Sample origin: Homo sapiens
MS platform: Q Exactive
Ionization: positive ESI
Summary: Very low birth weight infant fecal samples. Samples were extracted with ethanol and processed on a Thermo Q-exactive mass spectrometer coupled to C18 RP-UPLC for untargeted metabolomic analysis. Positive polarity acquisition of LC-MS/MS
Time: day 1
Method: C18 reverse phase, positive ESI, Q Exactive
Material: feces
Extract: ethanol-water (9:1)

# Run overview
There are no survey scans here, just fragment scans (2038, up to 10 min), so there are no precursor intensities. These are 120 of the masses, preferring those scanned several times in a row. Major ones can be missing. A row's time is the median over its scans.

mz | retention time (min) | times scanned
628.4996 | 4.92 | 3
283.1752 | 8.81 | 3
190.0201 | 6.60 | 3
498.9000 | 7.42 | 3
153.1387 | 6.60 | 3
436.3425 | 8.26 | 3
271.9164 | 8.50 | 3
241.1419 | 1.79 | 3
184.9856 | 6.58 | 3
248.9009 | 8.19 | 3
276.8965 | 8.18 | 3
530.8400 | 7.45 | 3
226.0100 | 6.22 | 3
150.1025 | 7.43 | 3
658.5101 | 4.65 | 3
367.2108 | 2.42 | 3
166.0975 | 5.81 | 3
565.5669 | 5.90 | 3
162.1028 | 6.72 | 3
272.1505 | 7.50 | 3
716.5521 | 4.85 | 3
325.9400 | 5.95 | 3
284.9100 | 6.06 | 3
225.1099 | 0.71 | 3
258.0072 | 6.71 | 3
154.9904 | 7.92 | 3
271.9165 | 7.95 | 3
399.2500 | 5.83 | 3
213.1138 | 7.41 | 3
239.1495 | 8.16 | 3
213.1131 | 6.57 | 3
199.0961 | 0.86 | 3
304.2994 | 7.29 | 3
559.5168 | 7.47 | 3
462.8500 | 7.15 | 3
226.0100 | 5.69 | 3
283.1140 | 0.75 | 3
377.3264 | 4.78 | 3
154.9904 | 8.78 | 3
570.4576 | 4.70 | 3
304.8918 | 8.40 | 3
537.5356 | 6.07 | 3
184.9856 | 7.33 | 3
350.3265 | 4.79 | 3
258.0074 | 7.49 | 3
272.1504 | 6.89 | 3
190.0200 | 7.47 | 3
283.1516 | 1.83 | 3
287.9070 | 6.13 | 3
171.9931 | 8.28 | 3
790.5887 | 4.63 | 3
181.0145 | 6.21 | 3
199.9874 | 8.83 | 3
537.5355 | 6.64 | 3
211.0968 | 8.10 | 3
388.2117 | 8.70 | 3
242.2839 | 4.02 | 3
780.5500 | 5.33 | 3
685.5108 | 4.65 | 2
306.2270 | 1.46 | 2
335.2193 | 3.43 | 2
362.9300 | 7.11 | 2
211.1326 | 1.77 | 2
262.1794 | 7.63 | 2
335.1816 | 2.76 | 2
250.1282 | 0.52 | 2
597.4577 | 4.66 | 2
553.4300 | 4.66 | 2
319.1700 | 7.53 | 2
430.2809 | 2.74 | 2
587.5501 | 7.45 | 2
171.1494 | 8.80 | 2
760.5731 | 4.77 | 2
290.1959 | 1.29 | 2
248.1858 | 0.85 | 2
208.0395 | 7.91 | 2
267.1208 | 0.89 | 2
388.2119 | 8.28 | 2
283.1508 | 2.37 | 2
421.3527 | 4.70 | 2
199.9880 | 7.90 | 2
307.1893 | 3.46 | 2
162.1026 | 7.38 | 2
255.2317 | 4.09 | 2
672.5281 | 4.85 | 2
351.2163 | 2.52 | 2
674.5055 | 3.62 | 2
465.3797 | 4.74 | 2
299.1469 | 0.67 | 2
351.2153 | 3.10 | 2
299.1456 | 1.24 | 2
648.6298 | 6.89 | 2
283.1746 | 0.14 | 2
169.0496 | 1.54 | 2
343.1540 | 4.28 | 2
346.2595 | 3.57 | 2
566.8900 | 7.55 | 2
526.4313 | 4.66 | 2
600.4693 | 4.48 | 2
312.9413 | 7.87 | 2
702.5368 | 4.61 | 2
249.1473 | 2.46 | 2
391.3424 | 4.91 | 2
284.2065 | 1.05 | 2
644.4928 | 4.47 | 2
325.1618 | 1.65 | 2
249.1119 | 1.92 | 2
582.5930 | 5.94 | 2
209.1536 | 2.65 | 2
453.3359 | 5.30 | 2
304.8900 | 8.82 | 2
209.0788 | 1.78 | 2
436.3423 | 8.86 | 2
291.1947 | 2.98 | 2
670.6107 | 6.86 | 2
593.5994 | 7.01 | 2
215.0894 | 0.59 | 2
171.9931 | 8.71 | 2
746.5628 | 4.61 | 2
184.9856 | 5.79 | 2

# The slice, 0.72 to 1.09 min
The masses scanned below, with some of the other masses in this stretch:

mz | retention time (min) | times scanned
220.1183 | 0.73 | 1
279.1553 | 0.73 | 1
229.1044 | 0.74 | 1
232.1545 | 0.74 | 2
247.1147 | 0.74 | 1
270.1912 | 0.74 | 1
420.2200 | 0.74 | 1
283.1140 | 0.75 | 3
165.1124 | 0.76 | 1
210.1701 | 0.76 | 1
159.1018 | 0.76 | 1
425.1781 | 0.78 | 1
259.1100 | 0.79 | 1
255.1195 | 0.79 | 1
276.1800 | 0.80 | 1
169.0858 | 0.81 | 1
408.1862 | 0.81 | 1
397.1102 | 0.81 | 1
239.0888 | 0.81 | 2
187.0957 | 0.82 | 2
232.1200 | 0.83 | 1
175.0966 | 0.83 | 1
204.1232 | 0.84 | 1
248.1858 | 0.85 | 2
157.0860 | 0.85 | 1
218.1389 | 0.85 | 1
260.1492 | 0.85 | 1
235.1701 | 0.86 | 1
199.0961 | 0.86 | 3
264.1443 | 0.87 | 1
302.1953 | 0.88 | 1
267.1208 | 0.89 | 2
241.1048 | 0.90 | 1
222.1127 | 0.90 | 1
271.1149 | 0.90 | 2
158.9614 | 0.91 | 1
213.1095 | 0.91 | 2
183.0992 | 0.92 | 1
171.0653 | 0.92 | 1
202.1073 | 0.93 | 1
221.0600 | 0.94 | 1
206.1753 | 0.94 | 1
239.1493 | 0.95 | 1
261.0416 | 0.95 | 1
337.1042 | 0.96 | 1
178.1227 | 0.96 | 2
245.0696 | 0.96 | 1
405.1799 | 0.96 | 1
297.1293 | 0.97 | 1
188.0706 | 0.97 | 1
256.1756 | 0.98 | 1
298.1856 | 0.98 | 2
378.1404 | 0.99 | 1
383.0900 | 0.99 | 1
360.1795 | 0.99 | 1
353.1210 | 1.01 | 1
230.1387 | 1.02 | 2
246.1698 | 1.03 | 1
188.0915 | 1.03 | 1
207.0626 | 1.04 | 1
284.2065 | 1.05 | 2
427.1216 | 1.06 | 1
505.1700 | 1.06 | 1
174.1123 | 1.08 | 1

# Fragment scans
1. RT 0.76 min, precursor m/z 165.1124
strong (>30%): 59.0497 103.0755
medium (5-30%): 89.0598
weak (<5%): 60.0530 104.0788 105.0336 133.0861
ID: [M+H]+ of C7H16O4, probably Triethylene glycol monomethyl ether, COCCOCCOCCO. Estimated probability 0.74. Class: Organooxygen compounds.
Structure candidates for C7H16O4 [M+H]+, most likely first:
  Triethylene glycol monomethyl ether, COCCOCCOCCO 74%
  none of these 26%
Peaks:
  59.0497 = C3H7O+
  89.0598 = C4H9O2+ loss of C3H8O2
  103.0755 = C5H11O2+ from *CCOCCOC

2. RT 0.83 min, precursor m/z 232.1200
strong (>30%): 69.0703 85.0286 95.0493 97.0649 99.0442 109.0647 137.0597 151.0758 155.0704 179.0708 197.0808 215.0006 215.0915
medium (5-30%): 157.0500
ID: Composition C10H18NO5+; not identified further. Estimated probability 0.91.
Peaks:
  69.0703 = C5H9+
  85.0286 = C4H5O2+
  95.0493 = C6H7O+
  97.0649 = C6H9O+
  99.0442 = C5H7O2+
  109.0647 = C7H9O+
  137.0597 = C8H9O2+
  151.0758 = C9H11O2+
  155.0704 = C8H11O3+ loss of C2H7NO2
  157.0500 = C7H9O4+ loss of C3H9NO
  179.0708 = C10H11O3+ loss of 2 H2O + NH3
  197.0808 = C10H13O4+ loss of H2O + NH3
  215.0915 = C10H15O5+ loss of NH3

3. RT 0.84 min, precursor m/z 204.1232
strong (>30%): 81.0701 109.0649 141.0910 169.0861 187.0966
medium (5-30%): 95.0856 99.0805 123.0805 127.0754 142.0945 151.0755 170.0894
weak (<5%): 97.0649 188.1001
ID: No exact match. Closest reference: gamma-Octanolactone, CCCCC1CCC(=O)O1 ([M+NH4]+ 160.1332), shifted by +43.9898 (+CO2). Ion C9H18NO4+, neutral C9H14O4. Treat the relationship as a lead only.
Peaks:
  81.0701 = C6H9+
  127.0754 = C7H11O2+ loss of C2H7NO2
  141.0910 = C8H13O2+ loss of CH5NO2
  151.0755 = C9H11O2+ loss of 2 H2O + NH3
  169.0861 = C9H13O3+ loss of H2O + NH3
  187.0966 = C9H15O4+ loss of NH3

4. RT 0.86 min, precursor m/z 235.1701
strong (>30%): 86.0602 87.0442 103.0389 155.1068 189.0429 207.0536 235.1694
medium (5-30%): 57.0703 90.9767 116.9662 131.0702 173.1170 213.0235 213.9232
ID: Composition C15H23O2+; not identified further. Some main peaks are unassigned, so the spectrum may be mixed.

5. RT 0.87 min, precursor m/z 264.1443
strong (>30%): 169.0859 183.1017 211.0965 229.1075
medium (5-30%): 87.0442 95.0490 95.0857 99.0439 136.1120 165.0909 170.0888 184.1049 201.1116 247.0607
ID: C11H22NO6+; most likely C11H18O6 as [M+NH4]+. No structure assigned. Estimated probability 0.94.
Peaks:
  87.0442 = C4H7O2+
  95.0490 = C6H7O+
  95.0857 = C7H11+
  99.0439 = C5H7O2+
  165.0909 = C10H13O2+
  169.0859 = C9H13O3+
  183.1017 = C10H15O3+
  201.1116 = C10H17O4+ loss of CH5NO2
  211.0965 = C11H15O4+ loss of 2 H2O + NH3
  229.1075 = C11H17O5+ loss of H2O + NH3

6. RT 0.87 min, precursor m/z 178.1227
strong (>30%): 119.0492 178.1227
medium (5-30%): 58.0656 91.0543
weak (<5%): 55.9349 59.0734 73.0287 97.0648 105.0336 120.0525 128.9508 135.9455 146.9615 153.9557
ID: Composition C11H16NO+; not identified further. May be an in-source fragment. Estimated probability 1.00.
Peaks:
  58.0656 = C3H8N+
  91.0543 = C7H7+ loss of C4H9NO
  97.0648 = C6H9O+ loss of C5H7N
  105.0336 = C7H5O+ loss of C4H11N
  119.0492 = C8H7O+ loss of C3H9N
  178.1227 = C11H16NO+ (precursor)

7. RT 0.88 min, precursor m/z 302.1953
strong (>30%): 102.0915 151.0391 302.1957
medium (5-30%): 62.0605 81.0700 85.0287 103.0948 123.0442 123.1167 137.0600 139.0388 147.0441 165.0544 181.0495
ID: Tentatively CC1(C)CC(OC(=O)CCC(=O)O)CC(C)(C)N1CCO (C15H27NO5, [M+H]+). Estimated probability 0.70.
Structure candidates for C15H27NO5 [M+H]+, most likely first:
  CC1(C)CC(OC(=O)CCC(=O)O)CC(C)(C)N1CCO 70%
  none of these 30%
Peaks:
  62.0605 = C2H8NO+
  81.0700 = C6H9+
  85.0287 = C4H5O2+
  102.0915 = C5H12NO+
  123.0442 = C7H7O2+
  123.1167 = C9H15+
  137.0600 = C8H9O2+
  139.0388 = C7H7O3+
  147.0441 = C9H7O2+
  151.0391 = C8H7O3+
  165.0544 = C9H9O3+
  302.1957 = C15H28NO5+ (precursor)

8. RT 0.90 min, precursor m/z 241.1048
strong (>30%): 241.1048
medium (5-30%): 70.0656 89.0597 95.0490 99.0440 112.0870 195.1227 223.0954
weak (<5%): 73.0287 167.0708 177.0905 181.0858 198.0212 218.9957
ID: Losses from the precursor: H2O to 223.0954. Small ions: 89.0597 C4H9O2+, 73.0287 C3H5O2+, 70.0656 C4H8N+. Formula: undetermined. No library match.

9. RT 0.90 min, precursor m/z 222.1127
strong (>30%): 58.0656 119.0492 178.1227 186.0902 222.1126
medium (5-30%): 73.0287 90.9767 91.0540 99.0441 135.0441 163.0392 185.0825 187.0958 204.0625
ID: Best ion formula, uncertain: C12H16NO3+. Estimated probability 0.84.
Structure candidates for C12H16NO3 [M]+, most likely first:
  C[N+](C)(C)CC(=O)c1ccc(C(=O)O)cc1 (in silico) 12%
  C[N+](C)(C)C(C(=O)O)C(=O)c1ccccc1 (in silico) 8%
  none of these 80%
Peaks:
  58.0656 = C3H8N+
  73.0287 = C3H5O2+
  91.0540 = C7H7+
  99.0441 = C5H7O2+
  119.0492 = C8H7O+
  135.0441 = C8H7O2+ loss of C4H9NO
  163.0392 = C9H7O3+ loss of C3H9N
  178.1227 = C11H16NO+ loss of CO2
  185.0825 = C12H11NO+•
  186.0902 = C12H12NO+ loss of 2 H2O
  222.1126 = C12H16NO3+ (precursor)

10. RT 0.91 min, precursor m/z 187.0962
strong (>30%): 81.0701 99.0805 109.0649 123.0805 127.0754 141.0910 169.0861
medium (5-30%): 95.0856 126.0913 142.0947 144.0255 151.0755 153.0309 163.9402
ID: Appears at about the same time as scan 1, and the two masses fit one molecule, C7H16O4, as [M+H]+ there and [M+Na]+ here. From this scan alone: Composition C9H15O4+; not identified further. Estimated probability 1.00.
Peaks:
  81.0701 = C6H9+
  95.0856 = C7H11+ loss of C2H4O4
  99.0805 = C6H11O+ loss of C3H4O3
  109.0649 = C7H9O+ loss of C2H6O3
  123.0805 = C8H11O+ loss of CH2O2 + H2O
  127.0754 = C7H11O2+ loss of C2H4O2
  141.0910 = C8H13O2+ loss of CH2O2
  151.0755 = C9H11O2+ loss of 2 H2O
  169.0861 = C9H13O3+ loss of H2O

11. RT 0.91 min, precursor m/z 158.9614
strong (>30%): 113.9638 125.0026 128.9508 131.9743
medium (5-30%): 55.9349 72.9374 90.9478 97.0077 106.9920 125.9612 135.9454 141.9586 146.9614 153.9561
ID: Likely salt cluster ion. Estimated probability 0.80.

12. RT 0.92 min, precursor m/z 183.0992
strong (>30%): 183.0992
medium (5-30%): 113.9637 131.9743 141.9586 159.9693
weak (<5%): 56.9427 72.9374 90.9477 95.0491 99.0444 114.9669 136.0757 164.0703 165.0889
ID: Best ion formula, uncertain: C6H11N6O+. This scan alone may not settle the call.

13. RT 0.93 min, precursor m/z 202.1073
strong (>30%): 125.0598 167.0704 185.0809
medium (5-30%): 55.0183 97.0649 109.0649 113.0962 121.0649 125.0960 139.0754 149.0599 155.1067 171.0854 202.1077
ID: Composition C9H16NO4+; not identified further. May be an in-source fragment. Estimated probability 1.00.
Peaks:
  55.0183 = C3H3O+
  97.0649 = C6H9O+
  109.0649 = C7H9O+ loss of C2H7NO3
  113.0962 = C7H13O+ loss of C2H3NO3
  121.0649 = C8H9O+
  125.0598 = C7H9O2+ loss of C2H7NO2
  125.0960 = C8H13O+ loss of CH3NO3
  139.0754 = C8H11O2+ loss of CH5NO2
  149.0599 = C9H9O2+ loss of 2 H2O + NH3
  167.0704 = C9H11O3+ loss of H2O + NH3
  185.0809 = C9H13O4+ loss of NH3
  202.1077 = C9H16NO4+ (precursor)

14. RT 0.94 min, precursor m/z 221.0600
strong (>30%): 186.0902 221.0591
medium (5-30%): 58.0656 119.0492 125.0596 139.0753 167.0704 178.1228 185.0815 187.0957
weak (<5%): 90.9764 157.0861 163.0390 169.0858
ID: Best ion formula, uncertain: C10H10ClN4+. This scan alone may not settle the call.

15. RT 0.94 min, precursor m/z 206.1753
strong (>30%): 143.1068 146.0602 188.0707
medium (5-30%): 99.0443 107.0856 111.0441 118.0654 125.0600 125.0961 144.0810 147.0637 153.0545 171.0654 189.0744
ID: Composition C10H24NO3+; not identified further. This scan alone may not settle the call. Some main peaks are unassigned, so the spectrum may be mixed.

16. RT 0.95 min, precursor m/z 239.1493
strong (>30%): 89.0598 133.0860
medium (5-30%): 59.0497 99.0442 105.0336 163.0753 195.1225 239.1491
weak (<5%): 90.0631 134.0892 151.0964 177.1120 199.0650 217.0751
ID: Composition C10H23O6+; not identified further. Estimated probability 1.00. Class: Organooxygen compounds. May be an in-source fragment.
Peaks:
  59.0497 = C3H7O+
  89.0598 = C4H9O2+
  99.0442 = C5H7O2+
  105.0336 = C7H5O+
  133.0860 = C6H13O3+
  177.1120 = C8H17O4+ loss of C2H6O2
  195.1225 = C8H19O5+ loss of C2H4O
  239.1491 = C10H23O6+ (precursor)

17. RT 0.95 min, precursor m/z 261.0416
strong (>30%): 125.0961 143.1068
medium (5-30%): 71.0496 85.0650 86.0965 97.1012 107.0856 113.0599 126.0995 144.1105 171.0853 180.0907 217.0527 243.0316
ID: Losses from the precursor: H2O to 243.0316. Small ions: 107.0856 C8H11+, 71.0496 C4H7O+. Formula: undetermined. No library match.

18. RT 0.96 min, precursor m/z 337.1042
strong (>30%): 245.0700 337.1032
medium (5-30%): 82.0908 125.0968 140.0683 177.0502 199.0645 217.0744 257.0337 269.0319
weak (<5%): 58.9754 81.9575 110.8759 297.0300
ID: Best ion formula, uncertain: C18H18NaO5+. This scan alone may not settle the call.

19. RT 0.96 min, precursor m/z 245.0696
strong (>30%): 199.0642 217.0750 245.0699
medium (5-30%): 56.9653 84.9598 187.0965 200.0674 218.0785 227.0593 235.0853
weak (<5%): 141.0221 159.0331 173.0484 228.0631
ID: Likely metal adduct ion. Estimated probability 0.85.

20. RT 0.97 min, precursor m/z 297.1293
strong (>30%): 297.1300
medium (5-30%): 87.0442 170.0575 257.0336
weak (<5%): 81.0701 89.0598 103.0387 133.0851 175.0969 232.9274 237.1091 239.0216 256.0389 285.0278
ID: Small ions: 103.0387 C4H7O3+, 89.0598 C4H9O2+, 87.0442 C4H7O2+, 81.0701 C6H9+. Formula: undetermined. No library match.

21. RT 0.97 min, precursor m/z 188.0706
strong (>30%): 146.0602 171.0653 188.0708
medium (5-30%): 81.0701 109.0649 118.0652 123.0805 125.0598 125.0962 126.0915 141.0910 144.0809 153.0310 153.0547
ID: Best ion formula, uncertain: C11H10NO2+.

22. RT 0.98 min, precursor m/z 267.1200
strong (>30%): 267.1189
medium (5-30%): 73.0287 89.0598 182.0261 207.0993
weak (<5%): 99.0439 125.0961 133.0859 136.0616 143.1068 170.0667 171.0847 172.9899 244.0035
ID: Best ion formula, uncertain: C12H20NaO5+. Estimated probability 0.60.
Peaks:
  73.0287 = C3H5O2+
  89.0598 = C4H9O2+
  99.0439 = C5H7O2+
  125.0961 = C8H13O+
  133.0859 = C6H13O3+
  143.1068 = C8H15O2+
  207.0993 = C10H16NaO3+ loss of C2H4O2
  267.1189 = C12H20NaO5+ (precursor)

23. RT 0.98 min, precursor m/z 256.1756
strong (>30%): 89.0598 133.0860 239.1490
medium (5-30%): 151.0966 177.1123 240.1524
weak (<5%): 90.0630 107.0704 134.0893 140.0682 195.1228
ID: [M+NH4]+ of C10H22O6: pentaethylene glycol, OCCOCCOCCOCCOCCO. Estimated probability 0.91. Class: Organooxygen compounds.
Structure candidates for C10H22O6 [M+NH4]+, most likely first:
  pentaethylene glycol, OCCOCCOCCOCCOCCO 91%
  none of these 9%
Peaks:
  89.0598 = C4H9O2+ from *CCOCCO
  133.0860 = C6H13O3+ from *CCOCCOCCO
  151.0966 = C6H15O4+ from *OCCOCCOCCO
  177.1123 = C8H17O4+ from *CCOCCOCCOCCO
  239.1490 = C10H23O6+ loss of NH3

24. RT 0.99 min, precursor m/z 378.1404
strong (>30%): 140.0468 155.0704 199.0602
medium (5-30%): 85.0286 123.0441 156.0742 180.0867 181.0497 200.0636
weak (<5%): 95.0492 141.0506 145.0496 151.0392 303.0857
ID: Glucosyringic acid, COc1cc(C(=O)O)cc(OC)c1OC1OC(CO)C(O)C(O)C1O or a close isomer (C15H20O10, [M+NH4]+). Estimated probability 0.94. Class: Tannins.
Structure candidates for C15H20O10 [M+NH4]+, most likely first:
  Glucosyringic acid, COc1cc(C(=O)O)cc(OC)c1OC1OC(CO)C(O)C(O)C1O 40%
  Benzoic acid + 1O, 2MeO, O-Hex, COc1cc(C(=O)OC2OC(CO)C(O)C(O)C2O)cc(OC)c1O 12%
  none of these 48%
Peaks:
  85.0286 = C4H5O2+
  95.0492 = C6H7O+
  123.0441 = C7H7O2+
  140.0468 = C7H8O3+•
  145.0496 = C6H9O4+
  155.0704 = C8H11O3+
  180.0867 = C6H14NO5+
  181.0497 = C9H9O4+
  199.0602 = C9H11O5+

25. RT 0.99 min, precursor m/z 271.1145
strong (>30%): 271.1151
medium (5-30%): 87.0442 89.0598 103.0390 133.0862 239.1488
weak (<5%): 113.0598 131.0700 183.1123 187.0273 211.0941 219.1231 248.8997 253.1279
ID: Best ion formula, uncertain: C11H20NaO6+. Estimated probability 0.51.
Peaks:
  87.0442 = C4H7O2+
  89.0598 = C4H9O2+
  103.0390 = C4H7O3+
  113.0598 = C6H9O2+
  131.0700 = C6H11O3+
  133.0862 = C6H13O3+
  211.0941 = C9H16NaO4+ loss of C2H4O2
  219.1231 = C10H19O5+ loss of CHNaO
  271.1151 = C11H20NaO6+ (precursor)

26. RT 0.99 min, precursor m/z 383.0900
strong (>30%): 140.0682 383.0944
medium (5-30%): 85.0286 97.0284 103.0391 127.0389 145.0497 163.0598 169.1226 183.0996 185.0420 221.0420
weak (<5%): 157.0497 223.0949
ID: Small ions: 103.0391 C4H7O3+, 85.0286 C4H5O2+. Formula: undetermined. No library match.

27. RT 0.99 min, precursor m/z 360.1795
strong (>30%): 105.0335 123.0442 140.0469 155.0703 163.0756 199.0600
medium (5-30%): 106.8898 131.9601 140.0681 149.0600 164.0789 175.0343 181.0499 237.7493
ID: Best ion formula, uncertain: C20H26NO5+. Estimated probability 0.81.
Structure candidates for C20H22O5 [M+NH4]+, most likely first:
  Di(propylene glycol) dibenzoate, CC(COCC(C)OC(=O)c1ccccc1)OC(=O)c1ccccc1 31%
  2-(2-benzoyloxypropoxy)propyl benzoate, CC(COC(=O)c1ccccc1)OCC(C)OC(=O)c1ccccc1 10%
  3-(3-benzoyloxypropoxy)propyl benzoate, O=C(OCCCOCCCOC(=O)c1ccccc1)c1ccccc1 9%
  2-(1-benzoyloxypropan-2-yloxy)propyl benzoate, CC(COC(=O)c1ccccc1)OC(C)COC(=O)c1ccccc1 4%
  none of these 46%
Peaks:
  105.0335 = C7H5O+
  123.0442 = C7H7O2+
  140.0469 = C7H8O3+•
  149.0600 = C9H9O2+
  155.0703 = C8H11O3+
  163.0756 = C10H11O2+
  181.0499 = C9H9O4+
  199.0600 = C9H11O5+

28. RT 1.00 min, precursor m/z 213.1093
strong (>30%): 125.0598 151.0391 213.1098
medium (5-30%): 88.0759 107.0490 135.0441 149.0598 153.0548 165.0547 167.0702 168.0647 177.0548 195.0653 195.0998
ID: Best ion formula, uncertain: C9H18NaO4+. This spectrum alone may not be enough to confirm it.

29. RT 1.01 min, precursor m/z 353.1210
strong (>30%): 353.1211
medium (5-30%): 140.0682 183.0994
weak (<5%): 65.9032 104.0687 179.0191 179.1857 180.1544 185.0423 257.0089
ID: Best ion formula, uncertain: C15H22NaO8+. This scan alone may not settle the call.

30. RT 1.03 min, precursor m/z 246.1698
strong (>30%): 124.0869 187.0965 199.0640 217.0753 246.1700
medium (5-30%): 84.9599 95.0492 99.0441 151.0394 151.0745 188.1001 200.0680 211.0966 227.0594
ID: C12H24NO4+; most likely C12H24NO4 as [M]+. No structure assigned.

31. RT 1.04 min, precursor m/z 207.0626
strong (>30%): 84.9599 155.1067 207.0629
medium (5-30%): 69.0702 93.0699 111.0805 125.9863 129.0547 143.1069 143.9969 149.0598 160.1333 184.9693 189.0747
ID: Best ion formula, uncertain: C9H12NaO4+. Another ion of the same compound would help confirm this. Some main peaks are unassigned, so the spectrum may be mixed.

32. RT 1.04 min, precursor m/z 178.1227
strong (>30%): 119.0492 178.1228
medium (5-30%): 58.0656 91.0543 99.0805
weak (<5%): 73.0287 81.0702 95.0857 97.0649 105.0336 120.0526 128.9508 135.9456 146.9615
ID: Composition C11H16NO+; not identified further. Estimated probability 1.00.
Structure candidates for C11H16NO [M]+, most likely first:
  (3-formylphenyl)methyl-trimethylazanium, C[N+](C)(C)Cc1cccc(C=O)c1 34%
  (2-formylphenyl)methyl-trimethylazanium, C[N+](C)(C)Cc1ccccc1C=O 27%
  trimethyl(phenacyl)azanium, C[N+](C)(C)CC(=O)c1ccccc1 16%
  (4-formylphenyl)methyl-trimethylazanium, C[N+](C)(C)Cc1ccc(C=O)cc1 4%
  none of these 19%
Peaks:
  58.0656 = C3H8N+
  81.0702 = C6H9+ loss of C5H7NO
  91.0543 = C7H7+ loss of C4H9NO
  95.0857 = C7H11+ loss of C4H5NO
  97.0649 = C6H9O+ loss of C5H7N
  99.0805 = C6H11O+ loss of C5H5N
  105.0336 = C7H5O+ loss of C4H11N
  119.0492 = C8H7O+ loss of C3H9N
  178.1228 = C11H16NO+ (precursor)

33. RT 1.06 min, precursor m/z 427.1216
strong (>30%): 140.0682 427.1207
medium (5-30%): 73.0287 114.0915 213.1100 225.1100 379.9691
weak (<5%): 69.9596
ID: Best ion formula, uncertain: C17H24NaO11+. Another ion of the same compound would help confirm this.

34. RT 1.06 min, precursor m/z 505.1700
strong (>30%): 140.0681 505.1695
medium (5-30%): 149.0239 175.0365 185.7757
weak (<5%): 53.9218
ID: Best ion formula, uncertain: C23H30NaO11+. This scan alone may not settle the call.

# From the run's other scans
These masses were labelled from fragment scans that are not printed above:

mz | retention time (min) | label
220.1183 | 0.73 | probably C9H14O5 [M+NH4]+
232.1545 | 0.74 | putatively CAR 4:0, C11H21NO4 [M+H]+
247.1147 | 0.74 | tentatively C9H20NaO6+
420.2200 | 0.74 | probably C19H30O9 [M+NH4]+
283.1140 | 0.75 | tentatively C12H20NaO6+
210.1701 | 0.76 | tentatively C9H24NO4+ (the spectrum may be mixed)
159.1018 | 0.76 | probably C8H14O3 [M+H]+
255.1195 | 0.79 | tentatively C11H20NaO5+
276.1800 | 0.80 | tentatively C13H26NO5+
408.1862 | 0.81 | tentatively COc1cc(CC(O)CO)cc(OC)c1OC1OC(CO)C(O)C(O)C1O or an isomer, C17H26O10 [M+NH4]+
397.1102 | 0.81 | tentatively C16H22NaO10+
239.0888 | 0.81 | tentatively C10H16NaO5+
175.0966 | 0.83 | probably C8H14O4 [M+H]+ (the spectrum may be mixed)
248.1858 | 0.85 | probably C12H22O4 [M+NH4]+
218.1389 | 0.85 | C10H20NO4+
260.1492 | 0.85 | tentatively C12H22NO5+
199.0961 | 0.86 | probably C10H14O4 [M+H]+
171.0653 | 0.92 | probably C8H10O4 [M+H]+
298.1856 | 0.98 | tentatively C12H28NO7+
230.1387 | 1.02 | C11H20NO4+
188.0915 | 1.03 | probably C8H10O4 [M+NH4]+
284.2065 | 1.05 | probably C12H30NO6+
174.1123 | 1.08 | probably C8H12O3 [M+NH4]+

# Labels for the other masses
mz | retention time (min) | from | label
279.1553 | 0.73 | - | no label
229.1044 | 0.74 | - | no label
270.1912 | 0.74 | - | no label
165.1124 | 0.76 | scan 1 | likely Triethylene glycol monomethyl ether, C7H16O4 [M+H]+, usually a lab contaminant
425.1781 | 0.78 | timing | probably [M+Na]+ of the molecule that gives 420.2200 (C19H30O9)
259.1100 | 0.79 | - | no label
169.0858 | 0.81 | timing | probably [M+H-H2O]+ of the molecule that gives 204.1232 (C9H14O4)
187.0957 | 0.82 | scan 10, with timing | C9H15O4+, though it may just be [M+Na]+ of the molecule that gives 165.1124 (likely Triethylene glycol monomethyl ether), usually a lab contaminant
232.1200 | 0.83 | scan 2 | C10H18NO5+
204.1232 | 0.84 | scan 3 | probably C9H14O4 [M+NH4]+
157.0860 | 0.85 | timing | probably [M+H-H2O]+ of the molecule that gives 175.0966 (C8H14O4)
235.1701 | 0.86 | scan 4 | probably C15H23O2+ (the spectrum may be mixed)
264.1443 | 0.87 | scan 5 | probably C11H18O6 [M+NH4]+
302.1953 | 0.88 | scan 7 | tentatively CC1(C)CC(OC(=O)CCC(=O)O)CC(C)(C)N1CCO, C15H27NO5 [M+H]+, usually a lab contaminant
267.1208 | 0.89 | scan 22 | tentatively C12H20NaO5+
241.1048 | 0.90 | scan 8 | no label
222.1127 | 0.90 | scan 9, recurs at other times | tentatively C12H16NO3+ (perhaps background, or a peak's tail)
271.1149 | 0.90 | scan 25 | tentatively C11H20NaO6+
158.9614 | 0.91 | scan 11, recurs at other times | probably a salt cluster ion (perhaps background, or a peak's tail)
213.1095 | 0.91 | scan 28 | tentatively C9H18NaO4+
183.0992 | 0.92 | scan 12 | tentatively C6H11N6O+
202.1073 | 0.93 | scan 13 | C9H16NO4+
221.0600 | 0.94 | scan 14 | tentatively C10H10ClN4+
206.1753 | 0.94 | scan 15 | probably C10H24NO3+ (the spectrum may be mixed)
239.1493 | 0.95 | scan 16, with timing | probably [M+H]+ of the molecule that gives 256.1756 (pentaethylene glycol), usually a lab contaminant
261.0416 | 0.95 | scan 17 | no label
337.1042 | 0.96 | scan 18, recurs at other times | tentatively C18H18NaO5+ (perhaps background, or a peak's tail)
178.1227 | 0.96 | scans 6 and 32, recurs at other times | C11H16NO+ (perhaps background, or a peak's tail)
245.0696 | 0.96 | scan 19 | probably a metal adduct ion
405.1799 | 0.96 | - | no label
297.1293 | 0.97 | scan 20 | no label
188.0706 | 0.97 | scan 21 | tentatively C11H10NO2+
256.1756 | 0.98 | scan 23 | pentaethylene glycol, C10H22O6 [M+NH4]+, usually a lab contaminant
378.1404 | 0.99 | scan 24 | Glucosyringic acid or an isomer, C15H20O10 [M+NH4]+
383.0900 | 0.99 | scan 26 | no label
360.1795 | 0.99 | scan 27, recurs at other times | tentatively C20H26NO5+ (perhaps background, or a peak's tail)
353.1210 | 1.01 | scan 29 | tentatively C15H22NaO8+
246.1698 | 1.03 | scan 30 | probably C12H24NO4 [M]+
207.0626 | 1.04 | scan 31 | tentatively C9H12NaO4+ (the spectrum may be mixed)
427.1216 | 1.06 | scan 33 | tentatively C17H24NaO11+
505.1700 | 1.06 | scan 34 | tentatively C23H30NaO11+

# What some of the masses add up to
- At 0.74 min, 2 masses probably come from one molecule, C19H30O9: 420.2200 [M+NH4]+ and 425.1781 [M+Na]+.
- At 0.83 min, 2 masses probably come from one molecule, C8H14O4: 175.0966 [M+H]+ and 157.0860 [M+H-H2O]+.
- At 0.84 min, 2 masses probably come from one molecule, C9H14O4: 204.1232 [M+NH4]+ and 169.0858 [M+H-H2O]+.
- At 0.98 min, 2 masses probably come from one molecule, pentaethylene glycol (C10H22O6), usually a lab contaminant: 256.1756 [M+NH4]+ and 239.1493 [M+H]+.